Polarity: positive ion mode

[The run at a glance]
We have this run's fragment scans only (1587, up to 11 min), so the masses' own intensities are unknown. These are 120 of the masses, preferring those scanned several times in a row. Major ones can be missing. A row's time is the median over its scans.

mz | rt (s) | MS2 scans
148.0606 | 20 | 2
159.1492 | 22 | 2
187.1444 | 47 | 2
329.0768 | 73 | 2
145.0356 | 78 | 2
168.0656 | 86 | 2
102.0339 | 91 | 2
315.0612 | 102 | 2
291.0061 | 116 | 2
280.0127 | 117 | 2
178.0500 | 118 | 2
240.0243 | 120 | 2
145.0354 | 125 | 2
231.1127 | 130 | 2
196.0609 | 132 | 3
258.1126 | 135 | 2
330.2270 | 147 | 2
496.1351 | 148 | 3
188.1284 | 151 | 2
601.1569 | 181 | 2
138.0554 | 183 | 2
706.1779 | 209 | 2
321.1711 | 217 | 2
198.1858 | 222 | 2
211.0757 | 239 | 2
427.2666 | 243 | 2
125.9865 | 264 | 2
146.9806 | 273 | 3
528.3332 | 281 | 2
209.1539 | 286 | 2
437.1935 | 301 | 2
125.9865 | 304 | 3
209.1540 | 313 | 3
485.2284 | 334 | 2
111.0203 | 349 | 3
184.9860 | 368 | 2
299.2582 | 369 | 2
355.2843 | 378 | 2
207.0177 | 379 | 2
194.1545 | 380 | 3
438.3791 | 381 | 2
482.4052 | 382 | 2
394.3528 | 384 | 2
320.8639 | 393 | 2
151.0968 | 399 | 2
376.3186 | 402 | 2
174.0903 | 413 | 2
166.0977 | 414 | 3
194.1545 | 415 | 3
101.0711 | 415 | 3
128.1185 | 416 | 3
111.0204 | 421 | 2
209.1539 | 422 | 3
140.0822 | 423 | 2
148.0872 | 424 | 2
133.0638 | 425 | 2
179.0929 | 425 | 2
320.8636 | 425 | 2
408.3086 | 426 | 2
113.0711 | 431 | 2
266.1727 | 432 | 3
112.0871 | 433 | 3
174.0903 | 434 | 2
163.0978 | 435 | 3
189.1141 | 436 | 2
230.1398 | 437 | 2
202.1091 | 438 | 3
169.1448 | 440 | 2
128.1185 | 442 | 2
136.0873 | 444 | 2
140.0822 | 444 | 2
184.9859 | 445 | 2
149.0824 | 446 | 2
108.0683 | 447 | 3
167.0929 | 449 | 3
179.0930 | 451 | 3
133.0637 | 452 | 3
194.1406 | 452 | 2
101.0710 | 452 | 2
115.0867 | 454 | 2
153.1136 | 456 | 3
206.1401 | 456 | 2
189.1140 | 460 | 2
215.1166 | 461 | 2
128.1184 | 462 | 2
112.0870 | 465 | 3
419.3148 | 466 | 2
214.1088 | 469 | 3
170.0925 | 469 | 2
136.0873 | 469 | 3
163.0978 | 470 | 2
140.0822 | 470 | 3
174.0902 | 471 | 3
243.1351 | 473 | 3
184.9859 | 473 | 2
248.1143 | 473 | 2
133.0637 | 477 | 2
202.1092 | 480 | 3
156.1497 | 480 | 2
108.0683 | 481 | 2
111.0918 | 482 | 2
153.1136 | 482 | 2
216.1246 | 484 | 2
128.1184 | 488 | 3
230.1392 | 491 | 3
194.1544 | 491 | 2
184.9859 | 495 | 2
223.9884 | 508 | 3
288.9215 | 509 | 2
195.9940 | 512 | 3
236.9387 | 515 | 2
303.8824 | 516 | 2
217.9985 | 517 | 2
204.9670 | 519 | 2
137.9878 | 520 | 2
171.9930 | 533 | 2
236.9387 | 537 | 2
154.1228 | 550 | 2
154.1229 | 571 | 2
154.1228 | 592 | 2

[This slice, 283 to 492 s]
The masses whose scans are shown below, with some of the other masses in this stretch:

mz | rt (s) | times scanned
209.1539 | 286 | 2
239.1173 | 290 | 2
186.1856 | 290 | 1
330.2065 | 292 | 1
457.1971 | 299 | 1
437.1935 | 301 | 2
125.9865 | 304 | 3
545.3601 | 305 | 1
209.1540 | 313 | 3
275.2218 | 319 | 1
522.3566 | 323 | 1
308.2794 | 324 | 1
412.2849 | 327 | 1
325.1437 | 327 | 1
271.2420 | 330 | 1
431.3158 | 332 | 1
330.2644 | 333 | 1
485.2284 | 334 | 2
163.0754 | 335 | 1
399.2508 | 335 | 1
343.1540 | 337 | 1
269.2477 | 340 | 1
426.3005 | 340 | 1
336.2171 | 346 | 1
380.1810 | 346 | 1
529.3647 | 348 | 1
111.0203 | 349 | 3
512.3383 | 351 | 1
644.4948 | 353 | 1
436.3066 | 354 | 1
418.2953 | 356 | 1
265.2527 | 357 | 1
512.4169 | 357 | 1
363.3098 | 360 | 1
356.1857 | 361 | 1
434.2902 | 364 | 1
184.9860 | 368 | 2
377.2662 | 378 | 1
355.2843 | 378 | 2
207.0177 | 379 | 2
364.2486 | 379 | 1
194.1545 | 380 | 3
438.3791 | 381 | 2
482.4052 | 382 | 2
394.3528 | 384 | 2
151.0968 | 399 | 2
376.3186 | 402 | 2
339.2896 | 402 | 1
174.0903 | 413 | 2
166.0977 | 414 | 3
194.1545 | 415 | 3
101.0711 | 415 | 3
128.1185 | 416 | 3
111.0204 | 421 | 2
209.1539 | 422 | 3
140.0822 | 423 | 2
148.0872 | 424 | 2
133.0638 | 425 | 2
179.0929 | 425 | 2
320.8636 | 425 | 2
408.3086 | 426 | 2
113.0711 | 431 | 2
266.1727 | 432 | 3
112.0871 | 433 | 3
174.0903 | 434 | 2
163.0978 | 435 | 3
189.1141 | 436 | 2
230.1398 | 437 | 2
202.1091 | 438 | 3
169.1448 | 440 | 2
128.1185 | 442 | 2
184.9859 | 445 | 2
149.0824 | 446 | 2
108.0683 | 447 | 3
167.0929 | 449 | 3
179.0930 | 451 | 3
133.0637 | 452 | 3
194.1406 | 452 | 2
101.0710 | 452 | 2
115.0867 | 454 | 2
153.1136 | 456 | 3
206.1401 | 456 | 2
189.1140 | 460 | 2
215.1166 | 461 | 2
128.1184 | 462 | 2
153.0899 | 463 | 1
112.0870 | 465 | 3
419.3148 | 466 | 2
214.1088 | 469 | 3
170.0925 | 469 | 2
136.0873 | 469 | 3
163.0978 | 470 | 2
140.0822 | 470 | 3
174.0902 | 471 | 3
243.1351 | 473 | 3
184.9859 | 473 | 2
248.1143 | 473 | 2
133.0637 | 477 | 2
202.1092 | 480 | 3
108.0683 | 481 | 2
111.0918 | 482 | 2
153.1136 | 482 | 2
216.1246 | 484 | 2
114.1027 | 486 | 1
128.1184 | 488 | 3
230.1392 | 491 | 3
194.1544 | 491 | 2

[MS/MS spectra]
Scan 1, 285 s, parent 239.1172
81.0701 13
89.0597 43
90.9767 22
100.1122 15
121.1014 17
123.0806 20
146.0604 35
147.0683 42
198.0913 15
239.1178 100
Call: Ion formula probably C15H15N2O+. This scan alone may not settle the call.

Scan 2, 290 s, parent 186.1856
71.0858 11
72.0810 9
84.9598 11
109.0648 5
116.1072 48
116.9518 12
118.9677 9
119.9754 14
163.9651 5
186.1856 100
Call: Ion C11H24NO+, likely [M+H]+ of C11H23NO; structure open. (p = 0.90).
Annotated peaks:
- 186.1856 = C11H24NO+ (precursor)
- 116.1072 = C6H14NO+ (loss of C5H10)
- 72.0810 = C4H10N+ (loss of C7H14O)
- 71.0858 = C5H11+ (loss of C6H13NO)
Candidates for C11H23NO [M+H]+, with the chance of each:
- N-isopentyl-4-methylpentanamide, CC(C)CCNC(=O)CCC(C)C: 6%
- CCC(C)CNC(=O)C(C)C(C)C (in silico): 6%
- other: 88%

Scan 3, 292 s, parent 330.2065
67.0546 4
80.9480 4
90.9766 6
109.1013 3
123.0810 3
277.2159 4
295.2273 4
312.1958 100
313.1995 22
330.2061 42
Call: Ion C20H28NO3+, likely [M+H]+ of C20H27NO3; structure open. (p = 0.72). Class: Prenol lipids.
Annotated peaks:
- 330.2061 = C20H28NO3+ (precursor)
- 312.1958 = C20H26NO2+ (loss of H2O)
- 67.0546 = C5H7+
Candidates for C20H27NO3 [M+H]+, with the chance of each:
- Hetisine, C=C1CC23CC4C5C6(C)CC(O)CC57C(C2C(O)C1C(O)C37)N4C6: 23%
- other: 77%

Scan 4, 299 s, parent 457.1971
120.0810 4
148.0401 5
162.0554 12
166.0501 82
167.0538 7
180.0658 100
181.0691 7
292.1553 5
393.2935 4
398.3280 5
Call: Ion formula probably C24H29N2O7+. (p = 0.55).
Annotated peaks:
- 292.1553 = C16H22NO4+ (loss of C8H7NO3)
- 180.0658 = C9H10NO3+
- 166.0501 = C8H8NO3+
- 162.0554 = C9H8NO2+
- 148.0401 = C8H6NO2+

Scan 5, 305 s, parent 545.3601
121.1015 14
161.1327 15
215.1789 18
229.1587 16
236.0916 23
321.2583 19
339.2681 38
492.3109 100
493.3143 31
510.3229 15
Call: Tentatively CC(CCC(=O)Nc1ccc(O)c(C(=O)O)c1)C1CCC2C3C(O)CC4CC(O)CCC4(C)C3CCC12C or a related isomer (C31H45NO6, [M+NH4]+). (p = 0.51).
Annotated peaks:
- 510.3229 = C31H44NO5+ (loss of H2O + NH3)
- 492.3109 = C31H42NO4+ (loss of 2 H2O + NH3)
- 339.2681 = C24H35O+
- 321.2583 = C24H33+
- 236.0916 = C12H14NO4+
- 229.1587 = C16H21O+
- 215.1789 = C16H23+
- 161.1327 = C12H17+
- 121.1015 = C9H13+
Candidates for C31H45NO6 [M+NH4]+, with the chance of each:
- CC(CCC(=O)Nc1ccc(O)c(C(=O)O)c1)C1CCC2C3C(O)CC4CC(O)CCC4(C)C3CCC12C: 39%
- other: 61%

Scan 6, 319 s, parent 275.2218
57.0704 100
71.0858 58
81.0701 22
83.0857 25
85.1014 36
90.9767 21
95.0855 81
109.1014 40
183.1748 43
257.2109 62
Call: Lipid MG 12:0 (C15H30O4, [M+H]+); chains and positions are not fixed. (p = 0.93).
Annotated peaks:
- 257.2109 = C15H29O3+ (loss of H2O)
- 183.1748 = C12H23O+ (loss of C3H8O3)
- 109.1014 = C8H13+
- 95.0855 = C7H11+
- 85.1014 = C6H13+ (loss of C9H18O4)
- 83.0857 = C6H11+ (loss of C9H20O4)
- 81.0701 = C6H9+
- 71.0858 = C5H11+
- 57.0704 = C4H9+

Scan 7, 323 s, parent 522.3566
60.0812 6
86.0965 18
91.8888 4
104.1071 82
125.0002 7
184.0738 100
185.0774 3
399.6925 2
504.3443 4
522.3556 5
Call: Lipid: LPC 18:1 (C26H52NO7P, [M+H]+). Double-bond position and branching are not determined.
Annotated peaks:
- 522.3556 = C26H53NO7P+ (precursor)
- 184.0738 = C5H15NO4P+
- 125.0002 = C2H6O4P+
- 104.1071 = C5H14NO+
- 86.0965 = C5H12N+
- 60.0812 = C3H10N+

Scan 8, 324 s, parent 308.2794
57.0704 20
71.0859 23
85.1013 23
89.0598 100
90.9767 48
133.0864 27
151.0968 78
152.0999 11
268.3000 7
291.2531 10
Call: Ion C16H38NO4+, likely [M+NH4]+ of C16H34O4; structure open. (p = 0.97). Class: Organooxygen compounds.
Annotated peaks:
- 291.2531 = C16H35O4+ (loss of NH3)
- 151.0968 = C6H15O4+ (loss of C10H23N)
- 85.1013 = C6H13+
- 71.0859 = C5H11+
- 57.0704 = C4H9+
Candidates for C16H34O4 [M+NH4]+, with the chance of each:
- 2-[2-(2-decoxyethoxy)ethoxy]ethanol, CCCCCCCCCCOCCOCCOCCO: 49%
- 2-[2-[2-(8-methylnonoxy)ethoxy]ethoxy]ethanol, CC(C)CCCCCCCOCCOCCOCCO: 14%
- 2-[2-[2-(3-methylnonoxy)ethoxy]ethoxy]ethanol, CCCCCCC(C)CCOCCOCCOCCO: 6%
- 2-[2-[2-(7-methylnonoxy)ethoxy]ethoxy]ethanol, CCC(C)CCCCCCOCCOCCOCCO: 4%
- other: 27%

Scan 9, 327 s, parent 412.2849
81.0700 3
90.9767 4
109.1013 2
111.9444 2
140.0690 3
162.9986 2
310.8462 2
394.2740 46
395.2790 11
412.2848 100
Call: The ion is C26H38NO3+. Another ion of the same compound would help confirm this. (p = 0.90).
Annotated peaks:
- 412.2848 = C26H38NO3+ (precursor)
- 394.2740 = C26H36NO2+ (loss of H2O)
- 109.1013 = C8H13+
- 81.0700 = C6H9+

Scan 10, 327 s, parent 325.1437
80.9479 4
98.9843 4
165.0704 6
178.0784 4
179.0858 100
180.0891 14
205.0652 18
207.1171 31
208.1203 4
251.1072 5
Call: Ion C20H21O4+, likely [M+H]+ of C20H20O4; structure open. (p = 0.97).
Annotated peaks:
- 251.1072 = C17H15O2+ (loss of C3H6O2)
- 207.1171 = C16H15+ (loss of C4H6O4)
- 205.0652 = C15H9O+ (loss of C5H12O3)
- 179.0858 = C14H11+ (loss of C6H10O4)
- 165.0704 = C13H9+ (loss of C7H12O4)

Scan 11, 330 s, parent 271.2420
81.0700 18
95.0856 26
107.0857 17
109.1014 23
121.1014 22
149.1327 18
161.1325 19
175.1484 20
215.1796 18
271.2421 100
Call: The ion is C20H31+. (p = 1.00).
Annotated peaks:
- 271.2421 = C20H31+ (precursor)
- 215.1796 = C16H23+ (loss of C4H8)
- 175.1484 = C13H19+ (loss of C7H12)
- 161.1325 = C12H17+ (loss of C8H14)
- 149.1327 = C11H17+ (loss of C9H14)
- 121.1014 = C9H13+ (loss of C11H18)
- 109.1014 = C8H13+ (loss of C12H18)
- 107.0857 = C8H11+ (loss of C12H20)
- 95.0856 = C7H11+ (loss of C13H20)
- 81.0700 = C6H9+ (loss of C14H22)

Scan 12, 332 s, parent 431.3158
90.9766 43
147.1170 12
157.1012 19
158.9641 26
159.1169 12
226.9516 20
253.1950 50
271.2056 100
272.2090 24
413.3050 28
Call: Ion C27H43O4+, likely [M+H]+ of C27H42O4; structure open. (p = 0.96).
Annotated peaks:
- 413.3050 = C27H41O3+ (loss of H2O)
- 271.2056 = C19H27O+ (loss of C8H16O3)
- 253.1950 = C19H25+ (loss of C8H18O4)
- 159.1169 = C12H15+
- 157.1012 = C12H13+
- 147.1170 = C11H15+

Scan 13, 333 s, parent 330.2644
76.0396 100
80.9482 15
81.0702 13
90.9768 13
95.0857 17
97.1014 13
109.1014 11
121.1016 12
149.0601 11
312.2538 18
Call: Tentative: 3-hydroxyhexadecanoyl glycine (C18H35NO4, [M+H]+), CCCCCCCCCCCCCC(O)CC(=O)NCC(=O)O, or a close isomer. Chain isomers are possible.
Annotated peaks:
- 312.2538 = C18H34NO3+ (loss of H2O)
- 121.1016 = C9H13+
- 109.1014 = C8H13+
- 97.1014 = C7H13+
- 95.0857 = C7H11+
- 81.0702 = C6H9+
- 76.0396 = C2H6NO2+

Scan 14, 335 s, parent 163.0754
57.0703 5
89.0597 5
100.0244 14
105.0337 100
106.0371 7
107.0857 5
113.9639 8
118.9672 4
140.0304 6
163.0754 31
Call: The ion is C10H11O2+. May be an in-source fragment. (p = 1.00).
Annotated peaks:
- 163.0754 = C10H11O2+ (precursor)
- 107.0857 = C8H11+ (loss of C2O2)
- 105.0337 = C7H5O+ (loss of C3H6O)

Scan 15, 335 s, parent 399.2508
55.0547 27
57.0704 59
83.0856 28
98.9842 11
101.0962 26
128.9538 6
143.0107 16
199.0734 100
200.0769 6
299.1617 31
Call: [M+H]+ of C18H39O7P: Tri(butoxyethyl)phosphate, CCCCOCCOP(=O)(OCCOCCCC)OCCOCCCC. (p = 0.96). Class: Organic phosphoric acids and derivatives.
Annotated peaks:
- 299.1617 = C12H28O6P+ (loss of C6H12O)
- 199.0734 = C6H16O5P+
- 143.0107 = C2H8O5P+
- 101.0962 = C6H13O+
- 98.9842 = H4O4P+
- 83.0856 = C6H11+
- 57.0704 = C4H9+
- 55.0547 = C4H7+
Candidates for C18H39O7P [M+H]+, with the chance of each:
- Tri(butoxyethyl)phosphate, CCCCOCCOP(=O)(OCCOCCCC)OCCOCCCC: 96%
- other: 4%

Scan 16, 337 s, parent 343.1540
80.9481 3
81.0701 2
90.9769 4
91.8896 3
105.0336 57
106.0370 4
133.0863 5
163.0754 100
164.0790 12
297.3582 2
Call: The ion is C20H23O5+. (p = 1.00). Class: Benzene and substituted derivatives.
Annotated peaks:
- 163.0754 = C10H11O2+ (loss of C10H12O3)
- 105.0336 = C7H5O+

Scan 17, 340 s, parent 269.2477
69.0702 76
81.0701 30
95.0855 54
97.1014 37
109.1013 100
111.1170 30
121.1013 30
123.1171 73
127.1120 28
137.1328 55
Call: Ion C17H33O2+, likely [M+H]+ of C17H32O2; structure open. (p = 0.85).
Annotated peaks:
- 137.1328 = C10H17+ (loss of C7H16O2)
- 127.1120 = C8H15O+ (loss of C9H18O)
- 123.1171 = C9H15+ (loss of C8H18O2)
- 121.1013 = C9H13+
- 111.1170 = C8H15+ (loss of C9H18O2)
- 109.1013 = C8H13+ (loss of C9H20O2)
- 97.1014 = C7H13+ (loss of C10H20O2)
- 95.0855 = C7H11+ (loss of C10H22O2)
- 81.0701 = C6H9+ (loss of C11H24O2)
- 69.0702 = C5H9+
Candidates for C17H32O2 [M+H]+, with the chance of each:
- CC(O)CC1C(C)(O)CCC2C(C)(C)CCCC21C: 16%
- other: 84%

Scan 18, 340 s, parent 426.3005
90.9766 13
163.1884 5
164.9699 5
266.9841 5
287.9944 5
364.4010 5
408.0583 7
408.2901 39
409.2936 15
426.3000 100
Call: The ion is C27H40NO3+.

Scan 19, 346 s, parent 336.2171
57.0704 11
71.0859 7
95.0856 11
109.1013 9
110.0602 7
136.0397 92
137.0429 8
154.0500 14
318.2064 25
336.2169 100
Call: Tentatively 5-(dodecanoylamino)-2-hydroxybenzoic acid, CCCCCCCCCCCC(=O)Nc1ccc(O)c(C(=O)O)c1 or a related isomer (C19H29NO4, [M+H]+). (p = 0.63).
Annotated peaks:
- 336.2169 = C19H30NO4+ (precursor)
- 318.2064 = C19H28NO3+ (loss of H2O)
- 154.0500 = C7H8NO3+ (loss of C12H22O)
- 136.0397 = C7H6NO2+
- 110.0602 = C6H8NO+
- 109.1013 = C8H13+
- 95.0856 = C7H11+
- 71.0859 = C5H11+
- 57.0704 = C4H9+

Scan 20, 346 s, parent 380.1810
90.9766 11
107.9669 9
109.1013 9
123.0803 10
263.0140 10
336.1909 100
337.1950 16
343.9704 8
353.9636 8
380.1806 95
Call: Elutes with scan 19, and together they fit one molecule, C19H29NO4, as [M+H]+ there and [M+2Na-H]+ here. Going by this scan only: Mass differences fit CO2 to 336.1909. By mass alone: 123.0803 C8H11O+, 109.1013 C8H13+. No confident formula. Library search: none.

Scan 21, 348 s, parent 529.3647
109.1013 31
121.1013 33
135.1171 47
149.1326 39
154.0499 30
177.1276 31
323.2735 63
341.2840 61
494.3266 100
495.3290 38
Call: Ion C31H49N2O5+, likely [M+NH4]+ of C31H45NO5; structure open. (p = 0.91).
Annotated peaks:
- 494.3266 = C31H44NO4+ (loss of H2O + NH3)
- 341.2840 = C24H37O+ (loss of C7H12N2O4)
- 323.2735 = C24H35+
- 177.1276 = C12H17O+
- 154.0499 = C7H8NO3+
- 149.1326 = C11H17+
- 135.1171 = C10H15+
- 121.1013 = C9H13+
- 109.1013 = C8H13+
Candidates for C31H45NO5 [M+NH4]+, with the chance of each:
- CC(CCC(=O)Nc1ccc(O)c(C(=O)O)c1)C1CCC2C3CCC4CC(O)CCC4(C)C3CCC12C (in silico): 15%
- CC(CCC(=O)Nc1ccc(O)c(C(=O)O)c1)C1CCC2C3C(O)CC4CCCCC4(C)C3CCC12C: 6%
- other: 79%

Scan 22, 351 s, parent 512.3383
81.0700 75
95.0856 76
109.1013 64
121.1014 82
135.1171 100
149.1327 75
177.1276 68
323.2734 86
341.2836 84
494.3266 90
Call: Elutes with scan 21, and together they fit one molecule, C31H45NO5, as [M+NH4]+ there and [M+H]+ here. That would make the ion C31H46NO5+.
Annotated peaks:
- 494.3266 = C31H44NO4+ (loss of H2O)
- 341.2836 = C24H37O+ (loss of C7H9NO4)
- 323.2734 = C24H35+ (loss of C7H11NO5)
- 177.1276 = C12H17O+
- 149.1327 = C11H17+
- 135.1171 = C10H15+
- 121.1014 = C9H13+
- 109.1013 = C8H13+
- 95.0856 = C7H11+
- 81.0700 = C6H9+
Candidates for C31H45NO5 [M+H]+, with the chance of each:
- CC(CCC(=O)Nc1ccc(O)c(C(=O)O)c1)C1CCC2C3CCC4CC(O)CCC4(C)C3CCC12C (in silico): 20%
- CC(CCC(=O)Nc1ccc(O)c(C(=O)O)c1)C1CCC2C3C(O)CC4CCCCC4(C)C3CCC12C: 5%
- other: 75%

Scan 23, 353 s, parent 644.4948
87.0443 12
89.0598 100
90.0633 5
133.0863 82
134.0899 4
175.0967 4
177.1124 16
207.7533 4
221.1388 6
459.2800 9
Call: Ion C32H70NO11+, likely [M+NH4]+ of C32H66O11; structure open. (p = 0.88).
Annotated peaks:
- 459.2800 = C20H43O11+ (loss of C12H27N)
- 221.1388 = C10H21O5+
- 177.1124 = C8H17O4+
- 175.0967 = C8H15O4+
- 133.0863 = C6H13O3+
- 89.0598 = C4H9O2+
- 87.0443 = C4H7O2+
Candidates for C32H66O11 [M+NH4]+, with the chance of each:
- CCCCCCCCCCCCOCCOCCOCCOCCOCCOCCOCCOCCOCCOCCO: 37%
- CC(C)CC(C)CC(CC(C)C)OCCOCCOCCOCCOCCOCCOCCOCCOCCOCCO: 6%
- CCCCCCCCCCC(C)OCCOCCOCCOCCOCCOCCOCCOCCOCCOCCO (in silico): 4%
- other: 53%

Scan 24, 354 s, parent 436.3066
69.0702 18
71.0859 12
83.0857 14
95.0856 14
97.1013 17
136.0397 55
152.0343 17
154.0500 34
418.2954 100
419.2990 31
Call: The ion is C25H42NO5+. (p = 1.00). Class: Benzene and substituted derivatives.
Annotated peaks:
- 418.2954 = C25H40NO4+ (loss of H2O)
- 154.0500 = C7H8NO3+
- 152.0343 = C7H6NO3+
- 136.0397 = C7H6NO2+
- 97.1013 = C7H13+
- 95.0856 = C7H11+
- 83.0857 = C6H11+
- 71.0859 = C5H11+
- 69.0702 = C5H9+

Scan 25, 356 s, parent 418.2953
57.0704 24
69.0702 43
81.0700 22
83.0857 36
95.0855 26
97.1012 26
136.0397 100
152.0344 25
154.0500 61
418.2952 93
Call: The ion is C25H40NO4+. (p = 1.00).
Annotated peaks:
- 418.2952 = C25H40NO4+ (precursor)
- 154.0500 = C7H8NO3+
- 152.0344 = C7H6NO3+
- 136.0397 = C7H6NO2+
- 97.1012 = C7H13+
- 95.0855 = C7H11+
- 83.0857 = C6H11+
- 81.0700 = C6H9+
- 69.0702 = C5H9+
- 57.0704 = C4H9+

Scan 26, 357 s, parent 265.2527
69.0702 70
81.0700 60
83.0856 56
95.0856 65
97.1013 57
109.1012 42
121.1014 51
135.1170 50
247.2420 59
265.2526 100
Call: The ion is C18H33O+. (p = 1.00).
Annotated peaks:
- 265.2526 = C18H33O+ (precursor)
- 247.2420 = C18H31+ (loss of H2O)
- 135.1170 = C10H15+ (loss of C8H18O)
- 121.1014 = C9H13+ (loss of C9H20O)
- 109.1012 = C8H13+ (loss of C10H20O)
- 97.1013 = C7H13+ (loss of C11H20O)
- 95.0856 = C7H11+ (loss of C11H22O)
- 83.0856 = C6H11+ (loss of C12H22O)
- 81.0700 = C6H9+ (loss of C12H24O)
- 69.0702 = C5H9+ (loss of C13H24O)

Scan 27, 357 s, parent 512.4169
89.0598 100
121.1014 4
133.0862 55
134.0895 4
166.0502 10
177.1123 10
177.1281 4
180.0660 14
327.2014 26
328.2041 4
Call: Ion C26H58NO8+, likely [M+NH4]+ of C26H54O8; structure open. (p = 0.93). Class: Organooxygen compounds.
Annotated peaks:
- 327.2014 = C14H31O8+ (loss of C12H27N)
- 177.1123 = C8H17O4+
- 133.0862 = C6H13O3+
- 121.1014 = C9H13+
- 89.0598 = C4H9O2+

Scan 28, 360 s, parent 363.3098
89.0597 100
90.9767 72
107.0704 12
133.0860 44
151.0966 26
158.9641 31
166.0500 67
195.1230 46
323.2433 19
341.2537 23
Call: Ion C20H43O5+, likely [M+H]+ of C20H42O5; structure open. (p = 0.93). Class: Organooxygen compounds.
Annotated peaks:
- 195.1230 = C8H19O5+ (loss of C12H24)
- 151.0966 = C6H15O4+
- 107.0704 = C4H11O3+

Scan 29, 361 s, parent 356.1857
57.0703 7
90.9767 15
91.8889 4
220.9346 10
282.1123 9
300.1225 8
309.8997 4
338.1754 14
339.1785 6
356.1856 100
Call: The ion is C21H26NO4+. (p = 0.99).
Annotated peaks:
- 356.1856 = C21H26NO4+ (precursor)
- 338.1754 = C21H24NO3+ (loss of H2O)
- 300.1225 = C17H18NO4+ (loss of C4H8)
- 282.1123 = C17H16NO3+ (loss of C4H10O)
- 57.0703 = C4H9+

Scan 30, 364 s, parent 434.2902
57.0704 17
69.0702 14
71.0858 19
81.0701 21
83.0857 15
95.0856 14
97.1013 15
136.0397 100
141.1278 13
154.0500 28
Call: The ion is C25H40NO5+. (p = 1.00).
Annotated peaks:
- 154.0500 = C7H8NO3+
- 141.1278 = C9H17O+
- 136.0397 = C7H6NO2+
- 97.1013 = C7H13+
- 95.0856 = C7H11+
- 83.0857 = C6H11+
- 81.0701 = C6H9+
- 71.0858 = C5H11+
- 69.0702 = C5H9+
- 57.0704 = C4H9+

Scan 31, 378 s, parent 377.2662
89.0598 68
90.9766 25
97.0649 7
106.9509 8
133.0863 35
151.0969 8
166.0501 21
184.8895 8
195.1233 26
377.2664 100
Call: Lipid MG 18:2 (C21H38O4, [M+Na]+); chains and positions are not fixed. Another ion of the same compound would help confirm this. (p = 0.93).
Annotated peaks:
- 377.2664 = C21H38NaO4+ (precursor)
- 151.0969 = C6H15O4+
- 97.0649 = C6H9O+

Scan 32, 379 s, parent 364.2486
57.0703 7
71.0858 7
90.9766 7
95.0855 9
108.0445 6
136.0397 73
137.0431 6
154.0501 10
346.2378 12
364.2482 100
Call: The ion is C21H34NO4+. (p = 1.00). Class: Benzene and substituted derivatives.
Annotated peaks:
- 364.2482 = C21H34NO4+ (precursor)
- 346.2378 = C21H32NO3+ (loss of H2O)
- 154.0501 = C7H8NO3+
- 136.0397 = C7H6NO2+
- 108.0445 = C6H6NO+
- 95.0855 = C7H11+
- 71.0858 = C5H11+
- 57.0703 = C4H9+

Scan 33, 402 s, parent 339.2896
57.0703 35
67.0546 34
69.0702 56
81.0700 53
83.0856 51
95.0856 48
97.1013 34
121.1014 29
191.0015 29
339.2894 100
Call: Ion C21H39O3+, likely [M+H-H2O]+ of C21H40O4; structure open. (p = 0.96).
Annotated peaks:
- 339.2894 = C21H39O3+ (precursor)
- 121.1014 = C9H13+
- 97.1013 = C7H13+
- 95.0856 = C7H11+
- 83.0856 = C6H11+
- 81.0700 = C6H9+
- 69.0702 = C5H9+
- 67.0546 = C5H7+
- 57.0703 = C4H9+

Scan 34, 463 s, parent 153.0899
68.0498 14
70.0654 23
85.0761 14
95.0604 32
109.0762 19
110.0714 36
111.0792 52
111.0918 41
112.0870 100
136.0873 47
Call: Mass differences fit C2H2O to 111.0792. By mass alone: 136.0873 C7H10N3+, 112.0870 C5H10N3+, 111.0918 C6H11N2+, 110.0714 C5H8N3+, 109.0762 C6H9N2+, 95.0604 C5H7N2+, 85.0761 C4H9N2+. Often a marker: 110.0714 (histidine immonium); isomers are possible. No confident formula. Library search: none.

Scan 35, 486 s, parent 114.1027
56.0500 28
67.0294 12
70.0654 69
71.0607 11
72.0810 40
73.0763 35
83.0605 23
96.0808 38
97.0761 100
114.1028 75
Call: The ion is C5H12N3+. (p = 1.00).
Annotated peaks:
- 114.1028 = C5H12N3+ (precursor)
- 97.0761 = C5H9N2+ (loss of NH3)
- 83.0605 = C4H7N2+ (loss of CH5N)
- 73.0763 = C3H9N2+ (loss of C2H3N)
- 72.0810 = C4H10N+ (loss of CH2N2)
- 71.0607 = C3H7N2+ (loss of C2H5N)
- 70.0654 = C4H8N+ (loss of CH4N2)
- 56.0500 = C3H6N+ (loss of C2H6N2)

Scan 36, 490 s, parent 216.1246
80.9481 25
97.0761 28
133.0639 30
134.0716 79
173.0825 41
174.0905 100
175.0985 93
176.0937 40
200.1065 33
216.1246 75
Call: Ion formula probably C11H14N5+. Another ion of the same compound would help confirm this. (p = 0.65).
Annotated peaks:
- 216.1246 = C11H14N5+ (precursor)
- 200.1065 = C11H12N4+•
- 176.0937 = C8H10N5+ (loss of C3H4)
- 175.0985 = C9H11N4+ (loss of C2H3N)
- 174.0905 = C9H10N4+•
- 173.0825 = C9H9N4+ (loss of C2H5N)
- 134.0716 = C7H8N3+ (loss of C4H6N2)
- 133.0639 = C7H7N3+•
- 97.0761 = C5H9N2+ (loss of C6H5N3)

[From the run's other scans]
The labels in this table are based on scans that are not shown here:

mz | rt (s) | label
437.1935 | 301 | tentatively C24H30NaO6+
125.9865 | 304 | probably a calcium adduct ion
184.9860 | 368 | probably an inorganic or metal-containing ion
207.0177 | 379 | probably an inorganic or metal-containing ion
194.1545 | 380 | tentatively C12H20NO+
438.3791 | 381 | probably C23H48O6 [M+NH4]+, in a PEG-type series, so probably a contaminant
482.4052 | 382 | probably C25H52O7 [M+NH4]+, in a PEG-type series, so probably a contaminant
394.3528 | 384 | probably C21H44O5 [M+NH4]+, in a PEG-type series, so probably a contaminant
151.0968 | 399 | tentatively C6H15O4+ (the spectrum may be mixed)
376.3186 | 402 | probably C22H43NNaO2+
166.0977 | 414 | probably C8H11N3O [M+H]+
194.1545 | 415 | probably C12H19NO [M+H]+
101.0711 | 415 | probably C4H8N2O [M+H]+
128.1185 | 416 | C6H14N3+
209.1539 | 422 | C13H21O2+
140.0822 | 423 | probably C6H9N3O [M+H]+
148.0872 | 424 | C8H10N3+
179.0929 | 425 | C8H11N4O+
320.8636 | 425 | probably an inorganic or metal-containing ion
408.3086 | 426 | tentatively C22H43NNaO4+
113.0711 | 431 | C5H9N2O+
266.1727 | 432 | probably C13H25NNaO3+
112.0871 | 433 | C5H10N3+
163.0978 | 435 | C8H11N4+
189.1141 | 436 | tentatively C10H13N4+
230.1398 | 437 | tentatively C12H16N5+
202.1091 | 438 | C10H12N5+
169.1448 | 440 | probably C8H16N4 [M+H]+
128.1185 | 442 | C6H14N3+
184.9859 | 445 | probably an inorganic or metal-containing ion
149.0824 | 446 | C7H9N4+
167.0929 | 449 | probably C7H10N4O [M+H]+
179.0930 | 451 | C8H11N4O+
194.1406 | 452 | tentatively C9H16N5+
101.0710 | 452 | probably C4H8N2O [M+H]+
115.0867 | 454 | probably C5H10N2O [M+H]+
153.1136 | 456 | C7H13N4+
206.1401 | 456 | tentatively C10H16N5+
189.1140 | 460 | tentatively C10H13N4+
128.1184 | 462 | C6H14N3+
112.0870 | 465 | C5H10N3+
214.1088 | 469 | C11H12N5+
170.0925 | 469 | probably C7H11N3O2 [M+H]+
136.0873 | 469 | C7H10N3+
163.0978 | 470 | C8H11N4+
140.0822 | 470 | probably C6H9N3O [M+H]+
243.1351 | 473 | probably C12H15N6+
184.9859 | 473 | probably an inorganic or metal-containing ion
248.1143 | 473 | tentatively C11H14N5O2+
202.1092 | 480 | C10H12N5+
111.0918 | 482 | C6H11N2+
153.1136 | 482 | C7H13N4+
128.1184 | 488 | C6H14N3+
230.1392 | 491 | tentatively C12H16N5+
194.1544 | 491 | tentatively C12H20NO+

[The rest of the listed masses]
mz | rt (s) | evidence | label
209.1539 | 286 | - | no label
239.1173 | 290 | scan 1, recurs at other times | tentatively C15H15N2O+ (perhaps background, or a peak's tail)
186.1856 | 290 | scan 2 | probably C11H23NO [M+H]+
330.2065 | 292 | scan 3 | probably C20H27NO3 [M+H]+
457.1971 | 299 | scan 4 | tentatively C24H29N2O7+
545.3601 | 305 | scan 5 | tentatively CC(CCC(=O)Nc1ccc(O)c(C(=O)O)c1)C1CCC2C3C(O)CC4CC(O)CCC4(C)C3CCC12C or an isomer, C31H45NO6 [M+NH4]+
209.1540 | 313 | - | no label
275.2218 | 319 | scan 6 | MG 12:0, C15H30O4 [M+H]+
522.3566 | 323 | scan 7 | LPC 18:1, C26H52NO7P [M+H]+
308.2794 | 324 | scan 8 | probably C16H34O4 [M+NH4]+
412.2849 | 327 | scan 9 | probably C26H38NO3+
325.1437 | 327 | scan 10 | probably C20H20O4 [M+H]+
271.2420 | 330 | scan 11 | C20H31+
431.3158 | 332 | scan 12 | probably C27H42O4 [M+H]+
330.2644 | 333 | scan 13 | tentatively 3-hydroxyhexadecanoyl glycine or an isomer, C18H35NO4 [M+H]+
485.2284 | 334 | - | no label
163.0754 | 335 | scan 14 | C10H11O2+
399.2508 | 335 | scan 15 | Tri(butoxyethyl)phosphate, C18H39O7P [M+H]+, usually a lab contaminant
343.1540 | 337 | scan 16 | C20H23O5+
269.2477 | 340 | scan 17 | probably C17H32O2 [M+H]+
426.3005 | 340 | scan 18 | probably C27H40NO3+
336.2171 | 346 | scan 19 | tentatively 5-(dodecanoylamino)-2-hydroxybenzoic acid or an isomer, C19H29NO4 [M+H]+
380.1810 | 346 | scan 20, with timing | probably [M+2Na-H]+ of the molecule that gives 336.2171 (tentatively 5-(dodecanoylamino)-2-hydroxybenzoic acid or an isomer)
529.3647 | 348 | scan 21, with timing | probably [M+NH4]+ of the molecule that gives 512.3383 (C31H45NO5)
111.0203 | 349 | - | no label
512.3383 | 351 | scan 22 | probably C31H45NO5 [M+H]+
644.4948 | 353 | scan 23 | probably C32H66O11 [M+NH4]+, in a PEG-type series, so probably a contaminant
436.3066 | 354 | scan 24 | C25H42NO5+
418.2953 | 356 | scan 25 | C25H40NO4+
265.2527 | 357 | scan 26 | C18H33O+
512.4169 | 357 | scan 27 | probably C26H54O8 [M+NH4]+, in a PEG-type series, so probably a contaminant
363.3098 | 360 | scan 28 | probably C20H42O5 [M+H]+
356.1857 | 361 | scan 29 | C21H26NO4+
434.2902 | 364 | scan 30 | C25H40NO5+
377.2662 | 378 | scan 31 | likely MG 18:2, C21H38O4 [M+Na]+
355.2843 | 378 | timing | probably [M+H]+ of the molecule that gives 377.2662 (likely MG 18:2)
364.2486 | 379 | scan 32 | C21H34NO4+
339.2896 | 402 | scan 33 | probably C21H40O4 [M+H-H2O]+
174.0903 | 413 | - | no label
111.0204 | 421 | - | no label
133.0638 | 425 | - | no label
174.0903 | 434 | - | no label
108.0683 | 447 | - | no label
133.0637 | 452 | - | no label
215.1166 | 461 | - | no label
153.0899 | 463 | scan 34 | no label
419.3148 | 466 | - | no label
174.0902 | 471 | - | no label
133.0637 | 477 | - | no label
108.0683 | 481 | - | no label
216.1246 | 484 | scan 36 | tentatively C11H14N5+
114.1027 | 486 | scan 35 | C5H12N3+

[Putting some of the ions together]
- At 346 s, 2 masses probably come from one molecule, tentatively 5-(dodecanoylamino)-2-hydroxybenzoic acid or an isomer (C19H29NO4): 336.2171 [M+H]+ and 380.1810 [M+2Na-H]+.
- At 351 s, 2 masses probably come from one molecule, C31H45NO5: 512.3383 [M+H]+ and 529.3647 [M+NH4]+.
- At 378 s, 2 masses probably come from one molecule, likely MG 18:2 (C21H38O4): 377.2662 [M+Na]+ and 355.2843 [M+H]+.